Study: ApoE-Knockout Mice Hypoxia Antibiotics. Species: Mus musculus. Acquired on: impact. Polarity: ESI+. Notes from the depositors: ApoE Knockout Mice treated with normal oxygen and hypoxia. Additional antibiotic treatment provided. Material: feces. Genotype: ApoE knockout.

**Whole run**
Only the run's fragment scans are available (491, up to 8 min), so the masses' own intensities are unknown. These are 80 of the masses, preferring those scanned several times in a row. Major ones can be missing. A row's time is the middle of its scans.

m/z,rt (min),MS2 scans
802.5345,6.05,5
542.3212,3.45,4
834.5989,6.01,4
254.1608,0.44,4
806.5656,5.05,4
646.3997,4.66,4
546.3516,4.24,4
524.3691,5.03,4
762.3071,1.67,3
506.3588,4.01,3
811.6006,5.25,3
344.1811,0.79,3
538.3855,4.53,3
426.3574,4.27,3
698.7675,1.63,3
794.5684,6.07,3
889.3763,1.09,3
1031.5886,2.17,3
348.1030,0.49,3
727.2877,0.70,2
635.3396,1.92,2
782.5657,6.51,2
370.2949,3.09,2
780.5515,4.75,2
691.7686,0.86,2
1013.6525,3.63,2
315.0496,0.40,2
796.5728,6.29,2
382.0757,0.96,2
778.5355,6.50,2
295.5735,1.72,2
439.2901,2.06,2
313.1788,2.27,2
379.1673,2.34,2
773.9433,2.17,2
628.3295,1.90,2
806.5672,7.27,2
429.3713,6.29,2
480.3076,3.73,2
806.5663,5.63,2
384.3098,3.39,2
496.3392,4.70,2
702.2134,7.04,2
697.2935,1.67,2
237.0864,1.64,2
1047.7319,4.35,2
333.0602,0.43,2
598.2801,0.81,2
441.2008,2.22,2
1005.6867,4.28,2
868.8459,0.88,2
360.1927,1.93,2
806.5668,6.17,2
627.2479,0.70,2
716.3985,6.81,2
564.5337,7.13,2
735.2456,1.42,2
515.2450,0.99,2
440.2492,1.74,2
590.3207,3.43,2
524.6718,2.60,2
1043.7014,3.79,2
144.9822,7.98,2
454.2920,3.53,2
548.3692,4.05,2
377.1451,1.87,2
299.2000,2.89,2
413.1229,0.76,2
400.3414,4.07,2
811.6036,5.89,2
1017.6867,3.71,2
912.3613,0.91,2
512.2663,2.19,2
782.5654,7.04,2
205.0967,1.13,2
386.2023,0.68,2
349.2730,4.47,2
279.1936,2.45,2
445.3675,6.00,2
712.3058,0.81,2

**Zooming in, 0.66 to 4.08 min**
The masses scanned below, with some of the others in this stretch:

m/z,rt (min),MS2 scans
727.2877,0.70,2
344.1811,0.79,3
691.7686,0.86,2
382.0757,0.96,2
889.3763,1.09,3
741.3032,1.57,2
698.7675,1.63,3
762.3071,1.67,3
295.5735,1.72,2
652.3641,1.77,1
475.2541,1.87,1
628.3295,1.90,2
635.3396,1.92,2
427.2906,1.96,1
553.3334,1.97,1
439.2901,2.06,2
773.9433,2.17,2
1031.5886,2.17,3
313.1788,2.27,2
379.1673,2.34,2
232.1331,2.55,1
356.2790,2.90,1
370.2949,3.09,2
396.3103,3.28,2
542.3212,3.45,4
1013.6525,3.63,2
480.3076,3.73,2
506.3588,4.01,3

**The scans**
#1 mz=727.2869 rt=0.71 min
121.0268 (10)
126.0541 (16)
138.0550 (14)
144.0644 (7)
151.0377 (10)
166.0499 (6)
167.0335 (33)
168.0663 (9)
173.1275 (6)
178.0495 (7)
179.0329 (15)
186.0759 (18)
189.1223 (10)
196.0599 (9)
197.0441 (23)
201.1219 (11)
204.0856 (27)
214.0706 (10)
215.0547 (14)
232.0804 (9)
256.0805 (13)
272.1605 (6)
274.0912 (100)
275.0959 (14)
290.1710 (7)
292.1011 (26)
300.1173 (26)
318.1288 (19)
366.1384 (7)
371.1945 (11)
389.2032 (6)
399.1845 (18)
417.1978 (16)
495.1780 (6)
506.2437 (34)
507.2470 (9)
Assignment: Ion C28H47N4O18+; neutral C28H46N4O18, RDBE 8; structure open.
Peak assignments: m/z 126.0541 C6H8NO2+ | m/z 138.0550 C7H8NO2+ | m/z 144.0644 C6H10NO3+ | m/z 151.0377 C8H7O3+ | m/z 166.0499 C8H8NO3+ | m/z 167.0335 C8H7O4+ | m/z 173.1275 C8H17N2O2+ | m/z 178.0495 C9H8NO3+ | m/z 179.0329 C9H7O4+ | m/z 186.0759 C8H12NO4+ | m/z 189.1223 C8H17N2O3+ | m/z 196.0599 C9H10NO4+ | m/z 201.1219 C9H17N2O3+ | m/z 204.0856 C8H14NO5+ | m/z 214.0706 C9H12NO5+ | m/z 232.0804 C9H14NO6+ | m/z 256.0805 C11H14NO6+ | m/z 272.1605 C12H22N3O4+ | m/z 274.0912 C11H16NO7+ | m/z 290.1710 C12H24N3O5+ | m/z 292.1011 C11H18NO8+ | m/z 300.1173 C12H18N3O6+ | m/z 318.1288 C12H20N3O7+ | m/z 366.1384 C14H24NO10+ | m/z 371.1945 C21H27N2O4+ | m/z 506.2437 C19H40NO14+

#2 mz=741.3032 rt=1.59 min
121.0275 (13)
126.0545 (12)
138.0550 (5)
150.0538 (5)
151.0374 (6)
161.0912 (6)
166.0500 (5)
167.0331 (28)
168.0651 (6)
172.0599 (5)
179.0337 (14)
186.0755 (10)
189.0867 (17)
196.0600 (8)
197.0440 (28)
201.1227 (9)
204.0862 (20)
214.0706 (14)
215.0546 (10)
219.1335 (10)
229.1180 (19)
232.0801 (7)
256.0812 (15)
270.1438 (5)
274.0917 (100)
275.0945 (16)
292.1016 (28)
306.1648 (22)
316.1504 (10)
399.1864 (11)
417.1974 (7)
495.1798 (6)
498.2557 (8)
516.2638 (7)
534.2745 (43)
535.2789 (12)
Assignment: Ion C29H49N4O18+; neutral C29H48N4O18, RDBE 8; structure open.
Peak assignments: m/z 121.0275 C7H5O2+ | m/z 126.0545 C6H8NO2+ | m/z 138.0550 C7H8NO2+ | m/z 150.0538 C8H8NO2+ | m/z 161.0912 C6H13N2O3+ | m/z 166.0500 C8H8NO3+ | m/z 167.0331 C8H7O4+ | m/z 168.0651 C8H10NO3+ | m/z 172.0599 C7H10NO4+ | m/z 186.0755 C8H12NO4+ | m/z 189.0867 C7H13N2O4+ | m/z 196.0600 C9H10NO4+ | m/z 201.1227 C9H17N2O3+ | m/z 204.0862 C8H14NO5+ | m/z 214.0706 C9H12NO5+ | m/z 219.1335 C9H19N2O4+ | m/z 229.1180 C10H17N2O4+ | m/z 232.0801 C9H14NO6+ | m/z 256.0812 C11H14NO6+ | m/z 270.1438 C12H20N3O4+ | m/z 274.0917 C11H16NO7+ | m/z 292.1016 C11H18NO8+ | m/z 306.1648 C12H24N3O6+ | m/z 316.1504 C13H22N3O6+ | m/z 417.1974 C17H29N4O8+ | m/z 495.1798 C19H31N2O13+ | m/z 516.2638 C21H42NO13+ | m/z 534.2745 C21H44NO14+

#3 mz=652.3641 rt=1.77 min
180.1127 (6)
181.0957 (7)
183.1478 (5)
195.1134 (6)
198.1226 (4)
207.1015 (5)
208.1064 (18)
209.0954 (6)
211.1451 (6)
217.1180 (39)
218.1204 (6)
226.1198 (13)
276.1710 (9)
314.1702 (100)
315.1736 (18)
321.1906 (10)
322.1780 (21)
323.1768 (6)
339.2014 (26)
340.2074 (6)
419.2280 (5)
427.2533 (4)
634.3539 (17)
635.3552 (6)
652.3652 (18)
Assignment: Ion C30H50N7O9+, likely [M+H]+ of C30H49N7O9; structure open. Class: Polypeptides.
Chance of each structure for C30H49N7O9 [M+H]+: CC(C)CC(NC(=O)C1CCCN1C(=O)C(N)CCC(N)=O)C(=O)N1CCCC1C(=O)N1CCCC1C(=O)NC(C(=O)O)C(C)O (in silico) 0.16 | not listed 0.84
Peak assignments: m/z 180.1127 C9H14N3O+ | m/z 181.0957 C9H13N2O2+ | m/z 183.1478 C10H19N2O+ | m/z 195.1134 C10H15N2O2+ | m/z 198.1226 C9H16N3O2+ | m/z 207.1015 C12H15O3+ | m/z 208.1064 C10H14N3O2+ | m/z 209.0954 C15H13O+ | m/z 323.1768 C25H23+ | m/z 427.2533 C20H35N4O6+ | m/z 634.3539 C30H48N7O8+ loss of H2O | m/z 652.3652 precursor

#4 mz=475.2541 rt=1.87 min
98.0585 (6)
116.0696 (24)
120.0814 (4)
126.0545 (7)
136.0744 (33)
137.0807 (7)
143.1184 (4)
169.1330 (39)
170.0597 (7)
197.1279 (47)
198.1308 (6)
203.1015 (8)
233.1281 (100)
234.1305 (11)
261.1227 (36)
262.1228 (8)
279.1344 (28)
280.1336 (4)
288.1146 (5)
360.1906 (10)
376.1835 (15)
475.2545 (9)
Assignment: Ion C24H35N4O6+, likely [M+H]+ of C24H34N4O6; structure open. Class: Polypeptides.
Chance of each structure for C24H34N4O6 [M+H]+: CC(C)C(N)C(=O)N1CCCC1C(=O)NC(Cc1ccc(O)cc1)C(=O)N1CCCC1C(=O)O (in silico) 0.23 | not listed 0.77
Peak assignments: m/z 116.0696 C5H10NO2+ | m/z 126.0545 C6H8NO2+ | m/z 136.0744 C8H10NO+ | m/z 143.1184 C7H15N2O+ | m/z 169.1330 C9H17N2O+ | m/z 170.0597 C11H8NO+ | m/z 197.1279 C10H17N2O2+ | m/z 203.1015 C8H15N2O4+ | m/z 233.1281 C13H17N2O2+ | m/z 261.1227 C14H17N2O3+ | m/z 279.1344 C14H19N2O4+ | m/z 280.1336 C18H18NO2+ | m/z 360.1906 C19H26N3O4+ | m/z 376.1835 C19H26N3O5+ loss of C5H9NO | m/z 475.2545 precursor

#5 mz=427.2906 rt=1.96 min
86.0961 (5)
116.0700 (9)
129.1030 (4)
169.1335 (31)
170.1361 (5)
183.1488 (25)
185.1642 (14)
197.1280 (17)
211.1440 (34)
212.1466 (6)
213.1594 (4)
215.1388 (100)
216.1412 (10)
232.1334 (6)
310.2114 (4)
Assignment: Ion C21H39N4O5+, likely [M+H]+ of C21H38N4O5; structure open. Class: Polypeptides.
Chance of each structure for C21H38N4O5 [M+H]+: CC(C)CC(NC(=O)C(N)C(C)C)C(=O)N1CCCC1C(=O)NC(C(=O)O)C(C)C 0.23 | CCC(C)C(NC(=O)C(N)C(C)C)C(=O)N1CCCC1C(=O)NC(C(=O)O)C(C)C (in silico) 0.09 | not listed 0.68
Peak assignments: m/z 86.0961 C5H12N+ | m/z 116.0700 C5H10NO2+ | m/z 169.1335 C9H17N2O+ | m/z 183.1488 C10H19N2O+ | m/z 185.1642 C10H21N2O+ | m/z 197.1280 C10H17N2O2+ | m/z 211.1440 C11H19N2O2+ | m/z 213.1594 C11H21N2O2+ | m/z 215.1388 C10H19N2O3+ | m/z 232.1334 C14H18NO2+ | m/z 310.2114 C16H28N3O3+

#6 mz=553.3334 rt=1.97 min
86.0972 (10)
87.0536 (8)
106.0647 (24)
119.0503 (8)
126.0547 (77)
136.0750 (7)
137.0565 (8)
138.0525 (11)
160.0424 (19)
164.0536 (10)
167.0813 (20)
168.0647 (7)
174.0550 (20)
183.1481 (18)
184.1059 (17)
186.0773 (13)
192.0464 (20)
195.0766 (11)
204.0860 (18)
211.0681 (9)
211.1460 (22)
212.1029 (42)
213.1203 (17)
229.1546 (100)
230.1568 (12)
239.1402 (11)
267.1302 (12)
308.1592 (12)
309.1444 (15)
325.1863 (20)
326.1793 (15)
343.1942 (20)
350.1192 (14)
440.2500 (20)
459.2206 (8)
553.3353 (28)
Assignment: Ion C26H45N6O7+, likely [M+H]+ of C26H44N6O7; structure open.
Peak assignments: m/z 106.0647 C7H8N+ | m/z 126.0547 C6H8NO2+ | m/z 136.0750 C8H10NO+ | m/z 167.0813 C8H11N2O2+ | m/z 168.0647 C8H10NO3+ | m/z 174.0550 C10H8NO2+ | m/z 183.1481 C10H19N2O+ | m/z 184.1059 C6H12N6O+• | m/z 186.0773 C9H8N5+ | m/z 195.0766 C9H11N2O3+ | m/z 211.1460 C16H19+ | m/z 212.1029 C9H14N3O3+ | m/z 213.1203 C8H15N5O2+• | m/z 229.1546 C11H21N2O3+ | m/z 239.1402 C15H17N3+• | m/z 308.1592 C15H22N3O4+ | m/z 309.1444 C15H21N2O5+ | m/z 325.1863 C15H25N4O4+ | m/z 326.1793 C14H24N5O4+ | m/z 350.1192 C15H18N4O6+• | m/z 440.2500 C20H34N5O6+ | m/z 553.3353 precursor

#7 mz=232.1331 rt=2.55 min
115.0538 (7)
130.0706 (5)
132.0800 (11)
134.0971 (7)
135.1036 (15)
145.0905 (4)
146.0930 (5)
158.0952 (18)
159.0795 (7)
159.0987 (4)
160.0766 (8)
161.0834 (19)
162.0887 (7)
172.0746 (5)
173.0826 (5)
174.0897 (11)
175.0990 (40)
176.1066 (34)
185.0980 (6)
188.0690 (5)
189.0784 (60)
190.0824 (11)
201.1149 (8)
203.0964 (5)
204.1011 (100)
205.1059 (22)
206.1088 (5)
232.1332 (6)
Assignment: Ion formula C14H18NO2+; adduct and structure open.
Chance of each structure for C14H17NO2 [M+H]+: 6-ethoxy-2,2,4-trimethylquinolin-8-one, CCOC1=CC(=O)C2=NC(C)(C)C=C(C)C2=C1 0.16 | not listed 0.84
Peak assignments: m/z 115.0538 C9H7+ | m/z 132.0800 C9H10N+ | m/z 135.1036 C9H13N+• | m/z 158.0952 C11H12N+ loss of C3H6O2 | m/z 159.0795 C11H11O+ loss of C3H7NO | m/z 161.0834 C10H11NO+• | m/z 172.0746 C11H10NO+ loss of C3H8O | m/z 174.0897 C11H12NO+ loss of C3H6O | m/z 175.0990 C11H13NO+• | m/z 176.1066 C11H14NO+ loss of C3H4O | m/z 188.0690 C11H10NO2+ loss of C3H8 | m/z 189.0784 C11H11NO2+• | m/z 204.1011 C12H14NO2+ loss of C2H4 | m/z 232.1332 precursor

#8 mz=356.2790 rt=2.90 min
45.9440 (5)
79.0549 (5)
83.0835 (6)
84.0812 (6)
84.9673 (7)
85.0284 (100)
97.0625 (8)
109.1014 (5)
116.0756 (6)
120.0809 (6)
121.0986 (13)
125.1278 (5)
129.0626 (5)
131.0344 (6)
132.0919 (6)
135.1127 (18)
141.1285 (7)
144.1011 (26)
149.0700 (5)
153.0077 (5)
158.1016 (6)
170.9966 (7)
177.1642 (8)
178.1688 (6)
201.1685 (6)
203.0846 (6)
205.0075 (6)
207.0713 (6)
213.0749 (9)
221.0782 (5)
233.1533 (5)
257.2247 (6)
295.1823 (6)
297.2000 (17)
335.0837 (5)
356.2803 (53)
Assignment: Ion formula C20H38NO4+; adduct and structure open.
Peak assignments: m/z 79.0549 C6H7+ | m/z 84.0812 C5H10N+ | m/z 85.0284 C4H5O2+ | m/z 109.1014 C8H13+ | m/z 120.0809 C8H10N+ | m/z 131.0344 C5H7O4+ | m/z 144.1011 C7H14NO2+ | m/z 177.1642 C13H21+ | m/z 257.2247 C19H29+ | m/z 356.2803 precursor

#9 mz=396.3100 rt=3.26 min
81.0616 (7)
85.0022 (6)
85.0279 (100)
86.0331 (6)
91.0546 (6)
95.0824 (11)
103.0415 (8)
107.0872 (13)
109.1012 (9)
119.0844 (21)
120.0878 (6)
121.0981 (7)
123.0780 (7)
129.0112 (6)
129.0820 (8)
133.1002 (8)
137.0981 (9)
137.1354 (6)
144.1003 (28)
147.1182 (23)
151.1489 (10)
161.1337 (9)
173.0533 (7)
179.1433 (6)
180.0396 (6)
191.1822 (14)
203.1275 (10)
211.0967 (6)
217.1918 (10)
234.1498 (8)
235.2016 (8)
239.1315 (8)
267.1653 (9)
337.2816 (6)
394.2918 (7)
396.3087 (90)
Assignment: Ion formula C23H42NO4+; adduct and structure open. Class: Fatty Acyls.
Peak assignments: m/z 85.0279 C4H5O2+ | m/z 91.0546 C7H7+ | m/z 109.1012 C8H13+ | m/z 119.0844 C9H11+ | m/z 133.1002 C10H13+ | m/z 179.1433 C12H19O+ | m/z 203.1275 C10H19O4+ | m/z 211.0967 C11H15O4+ | m/z 396.3087 precursor

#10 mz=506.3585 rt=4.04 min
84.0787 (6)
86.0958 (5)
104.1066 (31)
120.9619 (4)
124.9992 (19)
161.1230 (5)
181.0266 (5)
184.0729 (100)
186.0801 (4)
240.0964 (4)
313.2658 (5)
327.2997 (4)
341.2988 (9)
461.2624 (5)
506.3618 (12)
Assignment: Ion C26H53NO6P+, likely [M+H]+ of C26H52NO6P; structure open. Class: Glycerophospholipids.
Peak assignments: m/z 86.0958 C5H12N+ | m/z 104.1066 C5H14NO+ | m/z 124.9992 C2H6O4P+ | m/z 184.0729 C5H15NO4P+ | m/z 506.3618 precursor

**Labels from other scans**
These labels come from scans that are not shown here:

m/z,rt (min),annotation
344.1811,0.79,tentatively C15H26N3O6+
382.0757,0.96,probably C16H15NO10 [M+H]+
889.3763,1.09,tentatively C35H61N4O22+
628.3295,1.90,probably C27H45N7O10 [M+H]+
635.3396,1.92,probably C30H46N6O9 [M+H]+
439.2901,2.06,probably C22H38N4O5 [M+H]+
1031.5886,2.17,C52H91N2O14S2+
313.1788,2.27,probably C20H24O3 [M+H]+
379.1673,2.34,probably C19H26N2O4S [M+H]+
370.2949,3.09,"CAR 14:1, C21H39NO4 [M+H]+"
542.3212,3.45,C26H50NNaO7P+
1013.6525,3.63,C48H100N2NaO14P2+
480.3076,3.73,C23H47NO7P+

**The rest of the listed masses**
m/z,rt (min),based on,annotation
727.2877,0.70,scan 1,C28H47N4O18+
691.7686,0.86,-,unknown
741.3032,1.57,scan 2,C29H49N4O18+
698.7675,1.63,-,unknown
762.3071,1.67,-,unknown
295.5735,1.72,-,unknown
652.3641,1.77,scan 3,probably C30H49N7O9 [M+H]+
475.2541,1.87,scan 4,probably C24H34N4O6 [M+H]+
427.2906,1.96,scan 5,probably C21H38N4O5 [M+H]+
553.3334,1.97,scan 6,probably C26H44N6O7 [M+H]+
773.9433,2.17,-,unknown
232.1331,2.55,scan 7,C14H18NO2+
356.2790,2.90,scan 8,C20H38NO4+
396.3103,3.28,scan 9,C23H42NO4+
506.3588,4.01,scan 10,probably C26H52NO6P [M+H]+